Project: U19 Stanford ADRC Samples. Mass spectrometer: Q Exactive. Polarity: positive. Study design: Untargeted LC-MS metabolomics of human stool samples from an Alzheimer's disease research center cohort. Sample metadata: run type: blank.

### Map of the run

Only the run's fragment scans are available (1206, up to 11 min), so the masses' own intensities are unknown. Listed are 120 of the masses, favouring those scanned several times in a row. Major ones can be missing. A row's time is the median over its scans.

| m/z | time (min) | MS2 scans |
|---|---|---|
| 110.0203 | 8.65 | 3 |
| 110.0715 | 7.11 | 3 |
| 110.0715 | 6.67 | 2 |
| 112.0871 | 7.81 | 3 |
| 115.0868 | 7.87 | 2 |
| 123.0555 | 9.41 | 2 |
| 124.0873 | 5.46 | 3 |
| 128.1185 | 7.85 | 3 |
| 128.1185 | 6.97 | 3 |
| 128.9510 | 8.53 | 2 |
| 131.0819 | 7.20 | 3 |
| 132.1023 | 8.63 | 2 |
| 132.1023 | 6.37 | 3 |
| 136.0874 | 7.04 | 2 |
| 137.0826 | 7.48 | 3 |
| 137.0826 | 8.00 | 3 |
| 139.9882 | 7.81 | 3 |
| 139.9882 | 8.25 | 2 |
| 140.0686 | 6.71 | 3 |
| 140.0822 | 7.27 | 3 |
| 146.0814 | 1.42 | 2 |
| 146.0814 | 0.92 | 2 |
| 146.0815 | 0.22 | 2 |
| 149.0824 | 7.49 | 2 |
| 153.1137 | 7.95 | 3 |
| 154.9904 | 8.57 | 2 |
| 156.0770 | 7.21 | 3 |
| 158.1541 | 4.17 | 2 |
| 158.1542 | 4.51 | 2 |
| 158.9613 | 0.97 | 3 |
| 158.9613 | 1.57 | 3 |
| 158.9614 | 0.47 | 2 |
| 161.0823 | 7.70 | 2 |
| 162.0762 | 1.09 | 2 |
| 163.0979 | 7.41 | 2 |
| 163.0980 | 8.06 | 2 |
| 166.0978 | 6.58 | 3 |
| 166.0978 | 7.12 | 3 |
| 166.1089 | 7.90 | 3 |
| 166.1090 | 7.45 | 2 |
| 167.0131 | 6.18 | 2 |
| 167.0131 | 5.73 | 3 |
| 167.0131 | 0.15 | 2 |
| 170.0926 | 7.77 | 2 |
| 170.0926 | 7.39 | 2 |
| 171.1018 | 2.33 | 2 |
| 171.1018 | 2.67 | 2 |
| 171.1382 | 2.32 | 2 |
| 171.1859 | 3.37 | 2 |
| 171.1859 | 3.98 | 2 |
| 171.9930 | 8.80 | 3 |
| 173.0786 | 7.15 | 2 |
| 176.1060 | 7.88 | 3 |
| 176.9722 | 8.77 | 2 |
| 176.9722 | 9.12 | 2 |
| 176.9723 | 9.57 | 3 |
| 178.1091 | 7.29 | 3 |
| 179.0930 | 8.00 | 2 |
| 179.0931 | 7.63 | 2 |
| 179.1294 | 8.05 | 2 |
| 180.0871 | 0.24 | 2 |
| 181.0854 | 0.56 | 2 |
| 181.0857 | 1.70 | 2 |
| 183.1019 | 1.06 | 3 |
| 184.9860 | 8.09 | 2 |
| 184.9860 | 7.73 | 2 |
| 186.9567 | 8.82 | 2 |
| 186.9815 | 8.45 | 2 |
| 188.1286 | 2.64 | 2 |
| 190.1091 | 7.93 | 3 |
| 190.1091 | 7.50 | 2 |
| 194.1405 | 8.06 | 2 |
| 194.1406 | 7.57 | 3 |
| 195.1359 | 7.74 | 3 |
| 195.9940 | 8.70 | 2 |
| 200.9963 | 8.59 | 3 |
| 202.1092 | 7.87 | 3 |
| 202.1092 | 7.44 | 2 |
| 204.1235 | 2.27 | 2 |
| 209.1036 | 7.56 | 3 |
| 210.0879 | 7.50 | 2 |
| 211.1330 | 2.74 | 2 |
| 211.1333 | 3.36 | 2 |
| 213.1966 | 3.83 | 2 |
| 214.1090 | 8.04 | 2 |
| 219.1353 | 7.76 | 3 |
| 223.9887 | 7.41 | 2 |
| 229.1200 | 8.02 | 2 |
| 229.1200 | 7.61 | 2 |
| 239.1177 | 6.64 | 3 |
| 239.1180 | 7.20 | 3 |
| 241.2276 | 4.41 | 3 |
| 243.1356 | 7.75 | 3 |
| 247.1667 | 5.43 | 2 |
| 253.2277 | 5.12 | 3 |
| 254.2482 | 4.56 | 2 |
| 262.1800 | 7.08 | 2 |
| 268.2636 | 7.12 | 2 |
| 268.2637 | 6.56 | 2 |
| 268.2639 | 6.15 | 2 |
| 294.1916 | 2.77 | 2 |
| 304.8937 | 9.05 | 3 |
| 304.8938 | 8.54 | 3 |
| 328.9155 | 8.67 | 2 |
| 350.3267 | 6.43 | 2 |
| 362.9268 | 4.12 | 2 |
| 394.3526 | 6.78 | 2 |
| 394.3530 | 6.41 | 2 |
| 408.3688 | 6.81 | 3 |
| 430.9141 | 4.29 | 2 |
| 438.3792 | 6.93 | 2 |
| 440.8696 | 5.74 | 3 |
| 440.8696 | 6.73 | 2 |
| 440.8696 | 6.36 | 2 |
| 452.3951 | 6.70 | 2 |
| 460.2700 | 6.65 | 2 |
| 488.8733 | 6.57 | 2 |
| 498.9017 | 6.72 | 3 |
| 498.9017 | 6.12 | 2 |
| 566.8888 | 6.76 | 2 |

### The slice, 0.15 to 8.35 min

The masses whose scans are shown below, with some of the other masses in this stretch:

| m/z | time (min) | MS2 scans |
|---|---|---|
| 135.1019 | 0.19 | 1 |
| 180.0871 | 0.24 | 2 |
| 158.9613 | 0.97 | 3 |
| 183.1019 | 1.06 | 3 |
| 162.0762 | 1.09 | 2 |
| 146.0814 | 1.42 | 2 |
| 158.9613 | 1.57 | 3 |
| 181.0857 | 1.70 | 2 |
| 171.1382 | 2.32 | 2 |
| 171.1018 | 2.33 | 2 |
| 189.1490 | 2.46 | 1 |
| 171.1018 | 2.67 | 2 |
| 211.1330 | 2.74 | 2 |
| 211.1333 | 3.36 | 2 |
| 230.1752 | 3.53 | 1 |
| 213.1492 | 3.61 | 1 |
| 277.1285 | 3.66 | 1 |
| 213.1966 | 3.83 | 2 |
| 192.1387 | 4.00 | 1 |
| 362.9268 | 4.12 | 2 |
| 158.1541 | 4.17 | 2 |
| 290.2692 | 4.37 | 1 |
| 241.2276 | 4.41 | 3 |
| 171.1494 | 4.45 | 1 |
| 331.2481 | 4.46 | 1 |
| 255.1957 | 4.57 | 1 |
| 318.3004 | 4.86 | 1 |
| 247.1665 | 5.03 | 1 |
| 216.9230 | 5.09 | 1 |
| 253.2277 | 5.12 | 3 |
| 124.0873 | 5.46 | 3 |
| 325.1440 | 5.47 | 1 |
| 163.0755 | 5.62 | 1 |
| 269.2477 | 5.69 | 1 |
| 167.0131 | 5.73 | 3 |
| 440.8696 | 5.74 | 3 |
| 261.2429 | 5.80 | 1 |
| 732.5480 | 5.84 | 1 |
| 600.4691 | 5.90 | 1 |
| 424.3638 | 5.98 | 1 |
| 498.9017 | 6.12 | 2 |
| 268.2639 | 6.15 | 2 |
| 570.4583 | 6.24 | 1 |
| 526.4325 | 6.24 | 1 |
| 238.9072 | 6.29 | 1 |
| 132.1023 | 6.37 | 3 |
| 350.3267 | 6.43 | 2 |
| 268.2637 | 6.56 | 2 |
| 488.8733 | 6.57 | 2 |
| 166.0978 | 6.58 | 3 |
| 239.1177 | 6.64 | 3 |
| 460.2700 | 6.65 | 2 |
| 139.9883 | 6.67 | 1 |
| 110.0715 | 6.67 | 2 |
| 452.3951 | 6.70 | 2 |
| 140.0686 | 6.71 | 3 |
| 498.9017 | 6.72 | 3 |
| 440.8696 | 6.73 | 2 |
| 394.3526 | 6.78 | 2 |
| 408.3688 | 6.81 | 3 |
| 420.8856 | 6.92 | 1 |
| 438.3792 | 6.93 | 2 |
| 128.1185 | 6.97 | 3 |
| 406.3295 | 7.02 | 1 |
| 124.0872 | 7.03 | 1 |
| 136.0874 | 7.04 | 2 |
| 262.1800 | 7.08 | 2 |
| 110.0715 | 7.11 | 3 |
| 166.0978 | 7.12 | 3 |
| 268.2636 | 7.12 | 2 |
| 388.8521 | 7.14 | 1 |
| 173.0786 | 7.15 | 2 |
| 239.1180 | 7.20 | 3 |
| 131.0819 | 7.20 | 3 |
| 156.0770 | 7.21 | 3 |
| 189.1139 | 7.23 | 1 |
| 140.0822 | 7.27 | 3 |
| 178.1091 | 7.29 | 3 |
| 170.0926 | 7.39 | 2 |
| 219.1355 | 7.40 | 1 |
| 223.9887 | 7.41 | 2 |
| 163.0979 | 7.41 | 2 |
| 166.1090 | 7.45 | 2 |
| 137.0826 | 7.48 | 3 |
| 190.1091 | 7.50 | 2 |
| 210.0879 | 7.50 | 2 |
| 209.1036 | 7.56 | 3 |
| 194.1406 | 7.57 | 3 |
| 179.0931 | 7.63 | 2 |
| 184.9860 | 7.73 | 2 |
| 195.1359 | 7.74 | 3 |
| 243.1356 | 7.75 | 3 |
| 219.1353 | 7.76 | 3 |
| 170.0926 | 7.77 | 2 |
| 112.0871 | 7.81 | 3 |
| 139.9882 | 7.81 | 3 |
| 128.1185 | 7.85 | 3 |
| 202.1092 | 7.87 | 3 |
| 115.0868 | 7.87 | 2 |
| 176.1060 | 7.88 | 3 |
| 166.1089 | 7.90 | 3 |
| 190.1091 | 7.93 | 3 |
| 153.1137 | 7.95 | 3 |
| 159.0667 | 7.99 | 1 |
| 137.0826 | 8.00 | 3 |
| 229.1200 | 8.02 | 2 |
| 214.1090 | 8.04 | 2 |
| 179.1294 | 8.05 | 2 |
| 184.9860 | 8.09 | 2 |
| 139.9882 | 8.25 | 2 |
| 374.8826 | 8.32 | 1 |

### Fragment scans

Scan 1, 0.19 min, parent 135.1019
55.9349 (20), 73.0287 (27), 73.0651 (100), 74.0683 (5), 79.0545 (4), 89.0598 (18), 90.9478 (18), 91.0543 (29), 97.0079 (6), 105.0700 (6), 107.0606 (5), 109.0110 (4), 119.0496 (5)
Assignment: Likely formula C6H14O3 ([M+H]+, ion C6H15O3+). (p = 0.94).
Assigned peaks: 73.0287 C3H5O2+; 73.0651 C4H9O+ loss of C2H6O2; 89.0598 C4H9O2+ loss of C2H6O

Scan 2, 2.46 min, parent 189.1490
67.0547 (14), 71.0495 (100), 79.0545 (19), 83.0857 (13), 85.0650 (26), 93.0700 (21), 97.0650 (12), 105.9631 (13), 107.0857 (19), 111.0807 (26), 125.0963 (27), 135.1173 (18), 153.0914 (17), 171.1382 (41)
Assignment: Likely formula C10H20O3 ([M+H]+, ion C10H21O3+). (p = 0.97).
Possible structures for C10H20O3 [M+H]+ (probability): 10-Hydroxydecanoic acid, O=C(O)CCCCCCCCCO 0.06; 2,6-Dimethyl-7-octene-2,3,6-triol, C=CC(C)(O)CCC(O)C(C)(C)O 0.04; other 0.90
Assigned peaks: 67.0547 C5H7+; 71.0495 C4H7O+; 79.0545 C6H7+; 83.0857 C6H11+; 85.0650 C5H9O+; 93.0700 C7H9+; 97.0650 C6H9O+; 107.0857 C8H11+; 111.0807 C7H11O+; 125.0963 C8H13O+; 135.1173 C10H15+ loss of 3 H2O; 171.1382 C10H19O2+ loss of H2O

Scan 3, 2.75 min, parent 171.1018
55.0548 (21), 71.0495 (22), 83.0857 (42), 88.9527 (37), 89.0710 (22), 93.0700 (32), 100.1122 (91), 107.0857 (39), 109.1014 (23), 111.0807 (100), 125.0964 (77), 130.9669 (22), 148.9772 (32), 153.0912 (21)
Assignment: Likely formula C9H14O3 ([M+H]+, ion C9H15O3+). (p = 0.90).
Assigned peaks: 55.0548 C4H7+; 71.0495 C4H7O+; 83.0857 C6H11+ loss of C3H4O3; 93.0700 C7H9+ loss of C2H6O3; 107.0857 C8H11+ loss of CH2O2 + H2O; 109.1014 C8H13+ loss of CH2O3; 111.0807 C7H11O+ loss of C2H4O2; 125.0964 C8H13O+ loss of CH2O2; 153.0912 C9H13O2+ loss of H2O

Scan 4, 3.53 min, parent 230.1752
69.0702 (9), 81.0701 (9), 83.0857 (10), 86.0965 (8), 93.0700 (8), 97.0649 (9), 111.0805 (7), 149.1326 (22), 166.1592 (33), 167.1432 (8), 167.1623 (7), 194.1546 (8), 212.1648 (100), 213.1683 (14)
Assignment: Likely formula C12H23NO3 ([M+H]+, ion C12H24NO3+). (p = 0.94).
Possible structures for C12H23NO3 [M+H]+ (probability): 12-amino-12-oxododecanoic acid, NC(=O)CCCCCCCCCCC(=O)O (in silico) 0.21; other 0.79
Assigned peaks: 69.0702 C5H9+; 81.0701 C6H9+; 83.0857 C6H11+; 86.0965 C5H12N+; 93.0700 C7H9+; 97.0649 C6H9O+; 111.0805 C7H11O+; 149.1326 C11H17+; 166.1592 C11H20N+ loss of CH2O2 + H2O; 167.1432 C11H19O+ loss of CH5NO2; 194.1546 C12H20NO+ loss of 2 H2O; 212.1648 C12H22NO2+ loss of H2O

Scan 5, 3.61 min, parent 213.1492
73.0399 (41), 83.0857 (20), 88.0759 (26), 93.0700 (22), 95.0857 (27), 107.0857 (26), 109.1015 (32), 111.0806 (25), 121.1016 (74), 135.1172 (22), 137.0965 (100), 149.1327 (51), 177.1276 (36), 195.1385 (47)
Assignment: Comes out with scan 4, and together they fit one molecule, C12H23NO3, as [M+H]+ there and [M+H-NH3]+ here. That would make the ion C12H21O3+.
Assigned peaks: 83.0857 C6H11+; 93.0700 C7H9+; 95.0857 C7H11+; 107.0857 C8H11+; 109.1015 C8H13+; 111.0806 C7H11O+; 121.1016 C9H13+ loss of C3H8O3; 135.1172 C10H15+ loss of C2H6O3; 137.0965 C9H13O+ loss of C3H8O2; 149.1327 C11H17+ loss of CH2O2 + H2O; 177.1276 C12H17O+ loss of 2 H2O; 195.1385 C12H19O2+ loss of H2O

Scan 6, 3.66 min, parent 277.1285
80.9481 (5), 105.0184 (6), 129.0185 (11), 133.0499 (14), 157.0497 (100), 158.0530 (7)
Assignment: [M+H]+, C12H20O7, CCOC(=O)CC(O)(CC(=O)OCC)C(=O)OCC, Triethyl citrate [level 2] Stereochemistry is not determined.
Assigned peaks: 105.0184 C3H5O4+; 129.0185 C5H5O4+; 133.0499 C5H9O4+; 157.0497 C7H9O4+

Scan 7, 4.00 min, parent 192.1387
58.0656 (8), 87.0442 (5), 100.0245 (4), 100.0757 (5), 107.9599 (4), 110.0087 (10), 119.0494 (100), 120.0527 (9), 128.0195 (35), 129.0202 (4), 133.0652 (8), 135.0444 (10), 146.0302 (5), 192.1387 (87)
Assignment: Composition C12H18NO+; not identified further. (p = 1.00). Likely class: Benzene and substituted derivatives.
Assigned peaks: 58.0656 C3H8N+; 100.0757 C5H10NO+ loss of C7H8; 119.0494 C8H7O+ loss of C4H11N; 133.0652 C9H9O+ loss of C3H9N; 192.1387 precursor

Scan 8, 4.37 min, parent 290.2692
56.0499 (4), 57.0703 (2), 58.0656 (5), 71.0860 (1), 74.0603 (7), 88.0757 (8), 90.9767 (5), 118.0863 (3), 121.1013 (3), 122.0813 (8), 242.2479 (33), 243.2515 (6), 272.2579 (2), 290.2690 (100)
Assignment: Composition C16H36NO3+; not identified further. (p = 0.99). Likely class: Organonitrogen compounds.
Assigned peaks: 56.0499 C3H6N+; 57.0703 C4H9+; 58.0656 C3H8N+; 71.0860 C5H11+; 74.0603 C3H8NO+; 88.0757 C4H10NO+; 118.0863 C5H12NO2+; 121.1013 C9H13+; 122.0813 C4H12NO3+; 242.2479 C15H32NO+ loss of CH4O2; 272.2579 C16H34NO2+ loss of H2O; 290.2690 precursor

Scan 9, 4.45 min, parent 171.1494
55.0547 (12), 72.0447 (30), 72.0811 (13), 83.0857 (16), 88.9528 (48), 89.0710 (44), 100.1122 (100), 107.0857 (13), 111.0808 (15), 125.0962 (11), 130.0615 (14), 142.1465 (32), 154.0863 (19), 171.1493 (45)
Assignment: Likely formula C9H18N2O ([M+H]+, ion C9H19N2O+). (p = 0.91).
Assigned peaks: 55.0547 C4H7+; 72.0447 C3H6NO+ loss of C6H13N; 72.0811 C4H10N+ loss of C5H9NO; 83.0857 C6H11+ loss of C3H8N2O; 89.0710 C3H9N2O+ loss of C6H10; 100.1122 C6H14N+ loss of C3H5NO; 107.0857 C8H11+; 111.0808 C7H11O+ loss of C2H8N2; 125.0962 C8H13O+ loss of CH6N2; 171.1493 precursor

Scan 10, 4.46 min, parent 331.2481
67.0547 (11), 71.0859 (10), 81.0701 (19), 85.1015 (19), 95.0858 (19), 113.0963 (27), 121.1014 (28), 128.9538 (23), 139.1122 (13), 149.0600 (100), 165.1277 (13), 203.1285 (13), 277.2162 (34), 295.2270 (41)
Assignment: Likely formula C18H34O5 ([M+H]+, ion C18H35O5+). (p = 0.94).
Assigned peaks: 67.0547 C5H7+; 71.0859 C5H11+; 81.0701 C6H9+; 85.1015 C6H13+; 95.0858 C7H11+; 113.0963 C7H13O+; 121.1014 C9H13+; 139.1122 C9H15O+; 149.0600 C9H9O2+; 165.1277 C11H17O+; 203.1285 C10H19O4+; 277.2162 C18H29O2+ loss of 3 H2O; 295.2270 C18H31O3+ loss of 2 H2O

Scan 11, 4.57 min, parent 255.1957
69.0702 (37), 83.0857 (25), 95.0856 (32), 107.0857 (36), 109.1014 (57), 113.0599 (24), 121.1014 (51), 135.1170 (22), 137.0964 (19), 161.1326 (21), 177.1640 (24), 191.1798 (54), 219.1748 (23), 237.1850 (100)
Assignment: Composition C15H27O3+; not identified further. (p = 1.00).
Assigned peaks: 69.0702 C5H9+; 83.0857 C6H11+; 95.0856 C7H11+; 107.0857 C8H11+; 109.1014 C8H13+; 113.0599 C6H9O2+; 121.1014 C9H13+; 135.1170 C10H15+; 137.0964 C9H13O+; 161.1326 C12H17+; 177.1640 C13H21+ loss of C2H6O3; 191.1798 C14H23+ loss of CH2O2 + H2O; 219.1748 C15H23O+ loss of 2 H2O; 237.1850 C15H25O2+ loss of H2O

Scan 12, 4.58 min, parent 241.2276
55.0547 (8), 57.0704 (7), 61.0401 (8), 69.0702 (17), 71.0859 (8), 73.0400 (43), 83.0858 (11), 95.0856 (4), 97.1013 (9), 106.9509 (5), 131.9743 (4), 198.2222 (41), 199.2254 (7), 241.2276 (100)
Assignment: Likely formula C14H28N2O ([M+H]+, ion C14H29N2O+). (p = 0.88).
Possible structures for C14H28N2O [M+H]+ (probability): 5,5-dipentyl-1,3-diazinan-2-one, CCCCCC1(CCCCC)CNC(=O)NC1 0.08; 4-undecylimidazolidin-2-one, CCCCCCCCCCCC1CNC(=O)N1 0.08; other 0.84
Assigned peaks: 55.0547 C4H7+; 57.0704 C4H9+; 69.0702 C5H9+; 71.0859 C5H11+; 73.0400 C2H5N2O+; 83.0858 C6H11+; 95.0856 C7H11+; 97.1013 C7H13+; 198.2222 C13H28N+ loss of HNCO; 241.2276 precursor

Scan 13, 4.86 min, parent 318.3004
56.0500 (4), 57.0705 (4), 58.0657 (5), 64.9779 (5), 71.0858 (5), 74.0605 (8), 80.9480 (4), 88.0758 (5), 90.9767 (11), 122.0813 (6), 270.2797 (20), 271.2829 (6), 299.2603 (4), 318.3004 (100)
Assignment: Composition C18H40NO3+; not identified further. (p = 0.91).
Possible structures for C18H36O3 [M+NH4]+ (probability): 2-hydroxyoctadecanoate, CCCCCCCCCCCCCCCCC(O)C(=O)O 0.17; 10(S)-Hydroxyoctadecanoic acid, CCCCCCCCC(O)CCCCCCCCC(=O)O 0.04; other 0.79
Assigned peaks: 56.0500 C3H6N+; 57.0705 C4H9+; 58.0657 C3H8N+; 71.0858 C5H11+; 74.0605 C3H8NO+; 88.0758 C4H10NO+; 122.0813 C4H12NO3+; 270.2797 C17H36NO+ loss of CH4O2; 318.3004 precursor

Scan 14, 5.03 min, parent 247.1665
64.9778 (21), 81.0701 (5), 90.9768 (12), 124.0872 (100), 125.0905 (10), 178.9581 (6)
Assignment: Composition C12H19N6+; not identified further. (p = 0.92).
Assigned peaks: 81.0701 C6H9+; 124.0872 C6H10N3+

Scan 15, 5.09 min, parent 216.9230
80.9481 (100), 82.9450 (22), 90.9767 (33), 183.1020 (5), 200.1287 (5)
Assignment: Likely salt cluster ion: C2O2ClF3Na3+. (p = 0.97)

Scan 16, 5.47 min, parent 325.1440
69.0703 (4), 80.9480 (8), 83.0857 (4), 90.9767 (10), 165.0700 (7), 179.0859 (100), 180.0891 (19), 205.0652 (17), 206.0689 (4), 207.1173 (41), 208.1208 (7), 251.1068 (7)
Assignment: Composition C20H21O4+; not identified further. (p = 1.00).
Assigned peaks: 69.0703 C5H9+; 83.0857 C6H11+; 165.0700 C13H9+; 179.0859 C14H11+; 205.0652 C15H9O+; 207.1173 C16H15+; 251.1068 C17H15O2+ loss of C3H6O2

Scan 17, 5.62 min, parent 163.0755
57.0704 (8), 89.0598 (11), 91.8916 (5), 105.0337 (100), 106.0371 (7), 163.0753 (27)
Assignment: Composition C10H11O2+; not identified further. (p = 1.00).
Assigned peaks: 105.0337 C7H5O+ loss of C3H6O; 163.0753 precursor

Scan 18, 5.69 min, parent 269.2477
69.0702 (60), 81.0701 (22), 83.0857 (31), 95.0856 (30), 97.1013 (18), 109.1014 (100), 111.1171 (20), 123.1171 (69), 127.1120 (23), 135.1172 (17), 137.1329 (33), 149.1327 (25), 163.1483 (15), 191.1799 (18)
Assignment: Likely formula C17H32O2 ([M+H]+, ion C17H33O2+). (p = 0.86).
Possible structures for C17H32O2 [M+H]+ (probability): CC(O)CC1C(C)(O)CCC2C(C)(C)CCCC21C 0.16; other 0.84
Assigned peaks: 69.0702 C5H9+; 81.0701 C6H9+; 83.0857 C6H11+; 95.0856 C7H11+; 97.1013 C7H13+; 109.1014 C8H13+; 111.1171 C8H15+; 123.1171 C9H15+; 127.1120 C8H15O+; 135.1172 C10H15+; 137.1329 C10H17+; 191.1799 C14H23+

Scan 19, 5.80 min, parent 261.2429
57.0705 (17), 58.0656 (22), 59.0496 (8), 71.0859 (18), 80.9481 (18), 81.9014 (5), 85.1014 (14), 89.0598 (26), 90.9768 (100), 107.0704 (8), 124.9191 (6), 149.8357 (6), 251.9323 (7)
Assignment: Tentative composition C15H33O3+. Much of the strong signal is not assigned to this ion.

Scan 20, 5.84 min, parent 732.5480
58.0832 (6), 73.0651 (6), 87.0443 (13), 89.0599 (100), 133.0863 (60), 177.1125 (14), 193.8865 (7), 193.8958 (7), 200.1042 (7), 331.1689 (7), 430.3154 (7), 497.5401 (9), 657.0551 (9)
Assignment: Tentatively CCCCCCCCCCCCOCCOCCOCCOCCOCCOCCOCCOCCOCCOCCOCCOCCO or a related isomer (C36H74O13, [M+NH4]+). (p = 0.57).
Assigned peaks: 73.0651 C4H9O+; 87.0443 C4H7O2+; 89.0599 C4H9O2+; 133.0863 C6H13O3+; 177.1125 C8H17O4+

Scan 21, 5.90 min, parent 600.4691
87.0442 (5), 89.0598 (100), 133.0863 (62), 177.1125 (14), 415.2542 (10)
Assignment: Likely Polidocanol, CCCCCCCCCCCCOCCOCCOCCOCCOCCOCCOCCOCCOCCO or a close isomer (C30H62O10, [M+NH4]+). (p = 0.86). Likely class: Organooxygen compounds.
Assigned peaks: 87.0442 C4H7O2+; 89.0598 C4H9O2+; 133.0863 C6H13O3+; 177.1125 C8H17O4+; 415.2542 C18H39O10+

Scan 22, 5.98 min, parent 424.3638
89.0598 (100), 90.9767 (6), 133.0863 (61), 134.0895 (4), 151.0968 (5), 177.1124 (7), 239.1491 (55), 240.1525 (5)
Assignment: Likely Laureth-5, CCCCCCCCCCCCOCCOCCOCCOCCOCCO or a close isomer (C22H46O6, [M+NH4]+). (p = 0.78).
Possible structures for C22H46O6 [M+NH4]+ (probability): Laureth-5, CCCCCCCCCCCCOCCOCCOCCOCCOCCO 0.49; CCCCCCCCCCC(C)OCCOCCOCCOCCOCCO 0.17; CCCCCCCCCC(CC)OCCOCCOCCOCCOCCO 0.09; CCCCCCCC(CCCC)OCCOCCOCCOCCOCCO 0.04; other 0.21
Assigned peaks: 151.0968 C6H15O4+; 239.1491 C10H23O6+

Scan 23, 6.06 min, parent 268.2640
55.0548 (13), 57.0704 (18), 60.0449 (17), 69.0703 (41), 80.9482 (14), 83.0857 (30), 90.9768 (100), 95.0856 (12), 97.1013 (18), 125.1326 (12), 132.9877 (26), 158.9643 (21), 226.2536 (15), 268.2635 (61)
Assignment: Tentative composition C17H34NO+. (p = 0.80).
Possible structures for C17H33NO [M+H]+ (probability): N-[(E)-pentadec-2-enyl]acetamide, CCCCCCCCCCCCC=CCNC(C)=O 0.37; other 0.63
Assigned peaks: 55.0548 C4H7+; 57.0704 C4H9+; 60.0449 C2H6NO+; 69.0703 C5H9+; 83.0857 C6H11+; 95.0856 C7H11+; 97.1013 C7H13+; 125.1326 C9H17+; 226.2536 C15H32N+ loss of C2H2O; 268.2635 precursor

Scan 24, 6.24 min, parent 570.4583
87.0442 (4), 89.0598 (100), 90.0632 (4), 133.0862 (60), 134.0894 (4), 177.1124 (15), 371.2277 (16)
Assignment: Likely formula C29H60O9 ([M+NH4]+, ion C29H64NO9+). (p = 0.96). Likely class: Organooxygen compounds.
Possible structures for C29H60O9 [M+NH4]+ (probability): CCCCCCCCCCCC(C)OCCOCCOCCOCCOCCOCCOCCOCCO 0.26; CCCCCCCCCCCCCOCCOCCOCCOCCOCCOCCOCCOCCO 0.14; CCCCCCCCCCC(CC)OCCOCCOCCOCCOCCOCCOCCOCCO (in silico) 0.04; CCCCCCC(CCCCCC)OCCOCCOCCOCCOCCOCCOCCOCCO (in silico) 0.03; other 0.53
Assigned peaks: 87.0442 C4H7O2+; 89.0598 C4H9O2+; 133.0862 C6H13O3+; 177.1124 C8H17O4+; 371.2277 C16H35O9+

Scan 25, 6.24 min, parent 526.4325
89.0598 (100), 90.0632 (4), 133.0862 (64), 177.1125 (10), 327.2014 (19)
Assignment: Likely formula C27H56O8 ([M+NH4]+, ion C27H60NO8+). (p = 0.97). Likely class: Organooxygen compounds.
Possible structures for C27H56O8 [M+NH4]+ (probability): CCCCCCCCCCCCCOCCOCCOCCOCCOCCOCCOCCO 0.19; CCCCCCCCCCCC(C)OCCOCCOCCOCCOCCOCCOCCO (in silico) 0.10; other 0.71
Assigned peaks: 327.2014 C14H31O8+

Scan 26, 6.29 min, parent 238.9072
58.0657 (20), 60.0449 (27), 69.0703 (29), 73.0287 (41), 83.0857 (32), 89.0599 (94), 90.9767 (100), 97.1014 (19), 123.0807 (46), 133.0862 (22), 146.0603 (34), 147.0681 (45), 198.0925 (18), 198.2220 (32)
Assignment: Not annotated.

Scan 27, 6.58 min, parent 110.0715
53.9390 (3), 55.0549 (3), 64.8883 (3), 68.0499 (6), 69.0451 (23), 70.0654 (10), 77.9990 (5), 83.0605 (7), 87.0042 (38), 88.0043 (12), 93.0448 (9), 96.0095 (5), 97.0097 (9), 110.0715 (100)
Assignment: Composition C5H8N3+; not identified further. A better scan would help confirm this.

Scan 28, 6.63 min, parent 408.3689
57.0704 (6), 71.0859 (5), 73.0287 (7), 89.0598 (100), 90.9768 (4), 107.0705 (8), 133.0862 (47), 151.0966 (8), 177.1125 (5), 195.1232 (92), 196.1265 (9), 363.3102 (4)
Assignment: Tentatively 2-[2-[2-(2-tetradecoxyethoxy)ethoxy]ethoxy]ethanol, CCCCCCCCCCCCCCOCCOCCOCCOCCO or a related isomer (C22H46O5, [M+NH4]+). (p = 0.63).
Assigned peaks: 57.0704 C4H9+; 71.0859 C5H11+; 73.0287 C3H5O2+; 107.0705 C4H11O3+; 151.0966 C6H15O4+; 195.1232 C8H19O5+; 363.3102 C20H43O5+ loss of C2H7N

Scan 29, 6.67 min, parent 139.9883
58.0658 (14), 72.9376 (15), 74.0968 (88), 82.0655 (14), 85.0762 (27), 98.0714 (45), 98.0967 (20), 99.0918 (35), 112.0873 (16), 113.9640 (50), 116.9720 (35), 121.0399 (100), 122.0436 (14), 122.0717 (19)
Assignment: No annotation.

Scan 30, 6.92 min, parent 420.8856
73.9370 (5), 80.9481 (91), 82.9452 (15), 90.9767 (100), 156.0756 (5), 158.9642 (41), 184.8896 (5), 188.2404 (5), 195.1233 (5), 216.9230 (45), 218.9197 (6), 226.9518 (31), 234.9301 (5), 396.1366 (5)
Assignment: Likely inorganic or metal-containing ion. (p = 0.80)

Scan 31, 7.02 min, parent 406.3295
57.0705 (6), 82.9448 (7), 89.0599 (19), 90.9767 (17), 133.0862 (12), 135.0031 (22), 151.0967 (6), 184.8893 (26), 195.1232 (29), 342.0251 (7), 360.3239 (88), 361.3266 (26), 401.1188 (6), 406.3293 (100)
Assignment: Likely formula C23H45NO3 ([M+Na]+, ion C23H45NNaO3+). This ion alone may not settle the call. (p = 0.92).
Assigned peaks: 57.0705 C4H9+; 360.3239 C22H43NNaO+ loss of CH2O2; 406.3293 precursor

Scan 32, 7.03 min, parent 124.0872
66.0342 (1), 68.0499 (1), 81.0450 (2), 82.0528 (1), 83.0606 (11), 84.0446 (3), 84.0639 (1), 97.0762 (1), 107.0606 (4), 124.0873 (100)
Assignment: Composition C6H10N3+; not identified further. (p = 1.00).
Assigned peaks: 66.0342 C4H4N+ loss of C2H6N2; 68.0499 C4H6N+ loss of C2H4N2; 81.0450 C4H5N2+ loss of C2H5N; 83.0606 C4H7N2+ loss of C2H3N; 97.0762 C5H9N2+ loss of HCN; 107.0606 C6H7N2+ loss of NH3; 124.0873 precursor

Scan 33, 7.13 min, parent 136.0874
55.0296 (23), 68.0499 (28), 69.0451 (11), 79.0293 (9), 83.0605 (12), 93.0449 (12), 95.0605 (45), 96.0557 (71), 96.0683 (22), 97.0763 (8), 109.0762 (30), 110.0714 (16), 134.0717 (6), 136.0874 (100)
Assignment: Composition C7H10N3+; not identified further. (p = 0.94).
Assigned peaks: 55.0296 C2H3N2+ loss of C5H7N; 68.0499 C4H6N+ loss of C3H4N2; 69.0451 C3H5N2+ loss of C4H5N; 79.0293 C4H3N2+ loss of C3H7N; 83.0605 C4H7N2+ loss of C3H3N; 93.0449 C5H5N2+ loss of C2H5N; 95.0605 C5H7N2+ loss of C2H3N; 96.0557 C4H6N3+ loss of C3H4; 97.0763 C5H9N2+ loss of C2HN; 109.0762 C6H9N2+ loss of HCN; 110.0714 C5H8N3+ loss of C2H2; 136.0874 precursor

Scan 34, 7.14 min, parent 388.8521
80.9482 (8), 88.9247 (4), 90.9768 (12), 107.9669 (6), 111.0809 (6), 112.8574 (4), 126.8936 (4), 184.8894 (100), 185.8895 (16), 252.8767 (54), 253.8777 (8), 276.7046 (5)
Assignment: Likely inorganic or metal-containing ion. (p = 0.80)

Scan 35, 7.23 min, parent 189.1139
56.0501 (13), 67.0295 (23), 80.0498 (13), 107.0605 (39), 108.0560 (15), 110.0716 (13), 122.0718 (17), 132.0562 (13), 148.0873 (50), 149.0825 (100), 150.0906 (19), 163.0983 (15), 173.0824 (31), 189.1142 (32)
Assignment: Tentative composition C10H13N4+. (p = 0.69).
Assigned peaks: 56.0501 C3H6N+; 67.0295 C3H3N2+; 80.0498 C5H6N+; 107.0605 C6H7N2+ loss of C4H6N2; 108.0560 C5H6N3+ loss of C5H7N; 110.0716 C5H8N3+ loss of C5H5N; 122.0718 C6H8N3+ loss of C4H5N; 132.0562 C7H6N3+ loss of C3H7N; 148.0873 C8H10N3+ loss of C2H3N; 149.0825 C7H9N4+ loss of C3H4; 150.0906 C7H10N4+•; 163.0983 C8H11N4+ loss of C2H2; 173.0824 C9H9N4+ loss of CH4; 189.1142 precursor

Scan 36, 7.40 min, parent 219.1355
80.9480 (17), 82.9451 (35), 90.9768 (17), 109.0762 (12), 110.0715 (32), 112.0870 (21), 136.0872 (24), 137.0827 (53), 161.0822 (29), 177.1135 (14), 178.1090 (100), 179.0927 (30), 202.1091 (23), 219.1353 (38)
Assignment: Composition C10H15N6+; not identified further. A better scan would help confirm this. (p = 0.95).
Assigned peaks: 109.0762 C6H9N2+; 110.0715 C5H8N3+; 112.0870 C5H10N3+; 136.0872 C7H10N3+ loss of C3H5N3; 137.0827 C6H9N4+ loss of C4H6N2; 161.0822 C8H9N4+ loss of C2H6N2; 178.1090 C8H12N5+ loss of C2H3N; 202.1091 C10H12N5+ loss of NH3; 219.1353 precursor

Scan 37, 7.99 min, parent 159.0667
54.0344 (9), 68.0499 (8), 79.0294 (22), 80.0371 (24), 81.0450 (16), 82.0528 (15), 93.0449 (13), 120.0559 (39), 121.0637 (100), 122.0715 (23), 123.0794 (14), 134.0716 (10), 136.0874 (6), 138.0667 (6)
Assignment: Precursor ion composition C8H7N4+; no structure assigned.
Assigned peaks: 54.0344 C3H4N+; 79.0294 C4H3N2+ loss of C4H4N2; 80.0371 C4H4N2+•; 81.0450 C4H5N2+ loss of C4H2N2; 93.0449 C5H5N2+ loss of C3H2N2; 120.0559 C6H6N3+ loss of C2HN

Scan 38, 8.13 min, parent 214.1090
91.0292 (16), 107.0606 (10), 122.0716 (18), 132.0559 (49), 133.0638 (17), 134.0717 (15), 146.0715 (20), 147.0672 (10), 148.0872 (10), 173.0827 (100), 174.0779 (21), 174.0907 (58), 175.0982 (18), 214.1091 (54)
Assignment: Composition C11H12N5+; not identified further. (p = 0.96).
Assigned peaks: 91.0292 C5H3N2+; 107.0606 C6H7N2+; 122.0716 C6H8N3+ loss of C5H4N2; 132.0559 C7H6N3+ loss of C4H6N2; 133.0638 C7H7N3+•; 134.0717 C7H8N3+ loss of C4H4N2; 146.0715 C8H8N3+ loss of C3H4N2; 147.0672 C7H7N4+ loss of C4H5N; 148.0872 C8H10N3+ loss of C3H2N2; 173.0827 C9H9N4+ loss of C2H3N; 174.0779 C8H8N5+ loss of C3H4; 174.0907 C9H10N4+•; 175.0982 C9H11N4+ loss of C2HN; 214.1091 precursor

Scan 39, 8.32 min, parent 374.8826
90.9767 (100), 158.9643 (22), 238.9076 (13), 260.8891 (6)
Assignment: Likely inorganic or metal-containing ion. (p = 0.80)

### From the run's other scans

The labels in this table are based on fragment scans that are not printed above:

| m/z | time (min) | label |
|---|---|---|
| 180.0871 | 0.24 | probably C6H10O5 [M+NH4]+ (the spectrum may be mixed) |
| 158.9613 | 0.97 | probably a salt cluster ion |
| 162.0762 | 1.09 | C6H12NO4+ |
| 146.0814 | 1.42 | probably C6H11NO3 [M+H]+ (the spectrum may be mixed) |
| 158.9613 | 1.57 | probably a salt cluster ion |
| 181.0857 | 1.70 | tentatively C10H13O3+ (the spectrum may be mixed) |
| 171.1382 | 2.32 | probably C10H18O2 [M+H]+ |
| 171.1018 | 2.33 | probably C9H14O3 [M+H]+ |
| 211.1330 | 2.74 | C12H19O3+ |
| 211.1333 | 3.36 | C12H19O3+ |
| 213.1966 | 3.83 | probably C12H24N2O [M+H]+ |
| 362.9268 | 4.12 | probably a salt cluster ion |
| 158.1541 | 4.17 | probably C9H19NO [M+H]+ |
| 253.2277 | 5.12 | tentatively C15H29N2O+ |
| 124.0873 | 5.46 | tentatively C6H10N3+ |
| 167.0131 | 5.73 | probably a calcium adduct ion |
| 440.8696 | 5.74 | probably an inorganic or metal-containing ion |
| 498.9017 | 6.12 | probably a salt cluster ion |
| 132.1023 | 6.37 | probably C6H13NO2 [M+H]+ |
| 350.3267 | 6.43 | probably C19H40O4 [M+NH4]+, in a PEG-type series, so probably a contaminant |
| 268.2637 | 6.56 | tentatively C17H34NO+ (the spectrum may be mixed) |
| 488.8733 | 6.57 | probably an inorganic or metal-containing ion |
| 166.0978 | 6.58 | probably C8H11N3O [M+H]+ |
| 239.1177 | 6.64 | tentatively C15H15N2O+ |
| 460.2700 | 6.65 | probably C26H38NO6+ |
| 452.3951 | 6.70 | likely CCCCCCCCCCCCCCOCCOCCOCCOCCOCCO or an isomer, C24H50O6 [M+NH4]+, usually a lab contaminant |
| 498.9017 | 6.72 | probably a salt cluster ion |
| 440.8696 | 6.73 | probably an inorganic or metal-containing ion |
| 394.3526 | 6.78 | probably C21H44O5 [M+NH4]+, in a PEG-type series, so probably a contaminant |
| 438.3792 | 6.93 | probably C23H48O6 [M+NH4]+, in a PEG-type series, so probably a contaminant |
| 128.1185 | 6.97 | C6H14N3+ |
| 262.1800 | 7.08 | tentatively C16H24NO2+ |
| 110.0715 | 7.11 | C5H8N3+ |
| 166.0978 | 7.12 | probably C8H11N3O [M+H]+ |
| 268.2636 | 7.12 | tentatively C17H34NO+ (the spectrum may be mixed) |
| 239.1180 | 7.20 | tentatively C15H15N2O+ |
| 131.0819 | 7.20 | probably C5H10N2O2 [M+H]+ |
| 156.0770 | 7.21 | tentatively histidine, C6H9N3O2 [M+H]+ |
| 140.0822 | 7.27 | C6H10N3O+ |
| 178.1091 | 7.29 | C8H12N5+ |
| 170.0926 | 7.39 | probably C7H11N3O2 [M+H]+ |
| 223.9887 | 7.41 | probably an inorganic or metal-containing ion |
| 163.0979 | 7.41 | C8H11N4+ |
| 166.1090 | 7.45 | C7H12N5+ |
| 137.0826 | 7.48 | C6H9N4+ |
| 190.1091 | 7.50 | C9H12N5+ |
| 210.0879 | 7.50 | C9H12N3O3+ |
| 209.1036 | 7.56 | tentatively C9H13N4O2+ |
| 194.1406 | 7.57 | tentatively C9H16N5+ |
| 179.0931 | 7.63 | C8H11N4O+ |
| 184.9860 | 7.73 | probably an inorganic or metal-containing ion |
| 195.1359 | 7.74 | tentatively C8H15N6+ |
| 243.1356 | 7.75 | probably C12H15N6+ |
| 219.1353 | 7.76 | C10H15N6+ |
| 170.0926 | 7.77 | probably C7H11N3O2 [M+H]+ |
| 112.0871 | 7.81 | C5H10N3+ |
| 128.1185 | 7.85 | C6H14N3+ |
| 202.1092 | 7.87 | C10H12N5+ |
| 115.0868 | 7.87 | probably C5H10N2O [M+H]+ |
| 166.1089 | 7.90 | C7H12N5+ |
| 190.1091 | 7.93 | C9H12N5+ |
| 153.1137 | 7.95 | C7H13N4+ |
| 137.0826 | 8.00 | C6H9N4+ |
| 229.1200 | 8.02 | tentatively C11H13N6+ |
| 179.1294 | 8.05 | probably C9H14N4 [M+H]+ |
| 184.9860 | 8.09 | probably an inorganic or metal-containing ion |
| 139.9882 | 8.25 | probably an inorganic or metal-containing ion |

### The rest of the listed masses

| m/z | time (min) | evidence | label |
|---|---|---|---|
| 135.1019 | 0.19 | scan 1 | probably C6H14O3 [M+H]+ |
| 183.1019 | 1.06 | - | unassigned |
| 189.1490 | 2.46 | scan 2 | probably C10H20O3 [M+H]+ |
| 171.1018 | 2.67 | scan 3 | probably C9H14O3 [M+H]+ |
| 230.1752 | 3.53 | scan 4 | probably C12H23NO3 [M+H]+ |
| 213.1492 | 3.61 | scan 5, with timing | probably [M+H-NH3]+ of the molecule that gives 230.1752 (C12H23NO3) |
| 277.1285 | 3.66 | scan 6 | putatively Triethyl citrate, C12H20O7 [M+H]+, usually a lab contaminant |
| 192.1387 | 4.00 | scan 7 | C12H18NO+ |
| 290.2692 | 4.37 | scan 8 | C16H36NO3+ |
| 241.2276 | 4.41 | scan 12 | probably C14H28N2O [M+H]+ |
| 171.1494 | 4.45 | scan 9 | probably C9H18N2O [M+H]+ |
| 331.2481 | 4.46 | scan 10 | probably C18H34O5 [M+H]+ |
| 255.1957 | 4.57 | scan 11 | C15H27O3+ |
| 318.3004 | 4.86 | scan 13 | C18H40NO3+ |
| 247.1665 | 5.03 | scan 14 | C12H19N6+ |
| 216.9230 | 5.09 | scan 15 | probably a salt cluster ion |
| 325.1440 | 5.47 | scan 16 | C20H21O4+ |
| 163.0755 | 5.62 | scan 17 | C10H11O2+ |
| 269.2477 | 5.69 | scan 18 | probably C17H32O2 [M+H]+ |
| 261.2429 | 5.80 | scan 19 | tentatively C15H33O3+ (the spectrum may be mixed) |
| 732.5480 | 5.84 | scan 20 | tentatively CCCCCCCCCCCCOCCOCCOCCOCCOCCOCCOCCOCCOCCOCCOCCOCCO or an isomer, C36H74O13 [M+NH4]+, usually a lab contaminant |
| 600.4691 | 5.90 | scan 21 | likely Polidocanol or an isomer, C30H62O10 [M+NH4]+, usually a lab contaminant |
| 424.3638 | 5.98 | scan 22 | likely Laureth-5 or an isomer, C22H46O6 [M+NH4]+, usually a lab contaminant |
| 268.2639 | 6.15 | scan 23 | tentatively C17H34NO+ |
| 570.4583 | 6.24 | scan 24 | probably C29H60O9 [M+NH4]+, in a PEG-type series, so probably a contaminant |
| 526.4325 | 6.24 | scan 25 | probably C27H56O8 [M+NH4]+, in a PEG-type series, so probably a contaminant |
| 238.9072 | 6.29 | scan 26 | unassigned |
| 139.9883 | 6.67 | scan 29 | unassigned |
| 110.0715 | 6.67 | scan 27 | probably C5H8N3+ |
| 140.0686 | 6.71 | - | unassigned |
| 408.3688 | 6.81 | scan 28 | tentatively 2-[2-[2-(2-tetradecoxyethoxy)ethoxy]ethoxy]ethanol or an isomer, C22H46O5 [M+NH4]+, usually a lab contaminant |
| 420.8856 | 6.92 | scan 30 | probably an inorganic or metal-containing ion |
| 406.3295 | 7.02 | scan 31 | probably C23H45NO3 [M+Na]+ |
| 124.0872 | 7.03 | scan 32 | C6H10N3+ |
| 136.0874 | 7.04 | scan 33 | C7H10N3+ |
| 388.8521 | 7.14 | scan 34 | probably an inorganic or metal-containing ion |
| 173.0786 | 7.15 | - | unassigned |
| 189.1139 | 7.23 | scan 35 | tentatively C10H13N4+ |
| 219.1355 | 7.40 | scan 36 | probably C10H15N6+ |
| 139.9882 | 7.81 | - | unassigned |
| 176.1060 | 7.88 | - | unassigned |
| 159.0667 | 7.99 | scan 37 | C8H7N4+ |
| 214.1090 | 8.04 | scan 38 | C11H12N5+ |
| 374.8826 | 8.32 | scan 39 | probably an inorganic or metal-containing ion |

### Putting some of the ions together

- At 3.53 min, 2 masses probably come from one molecule, C12H23NO3: 230.1752 [M+H]+ and 213.1492 [M+H-NH3]+.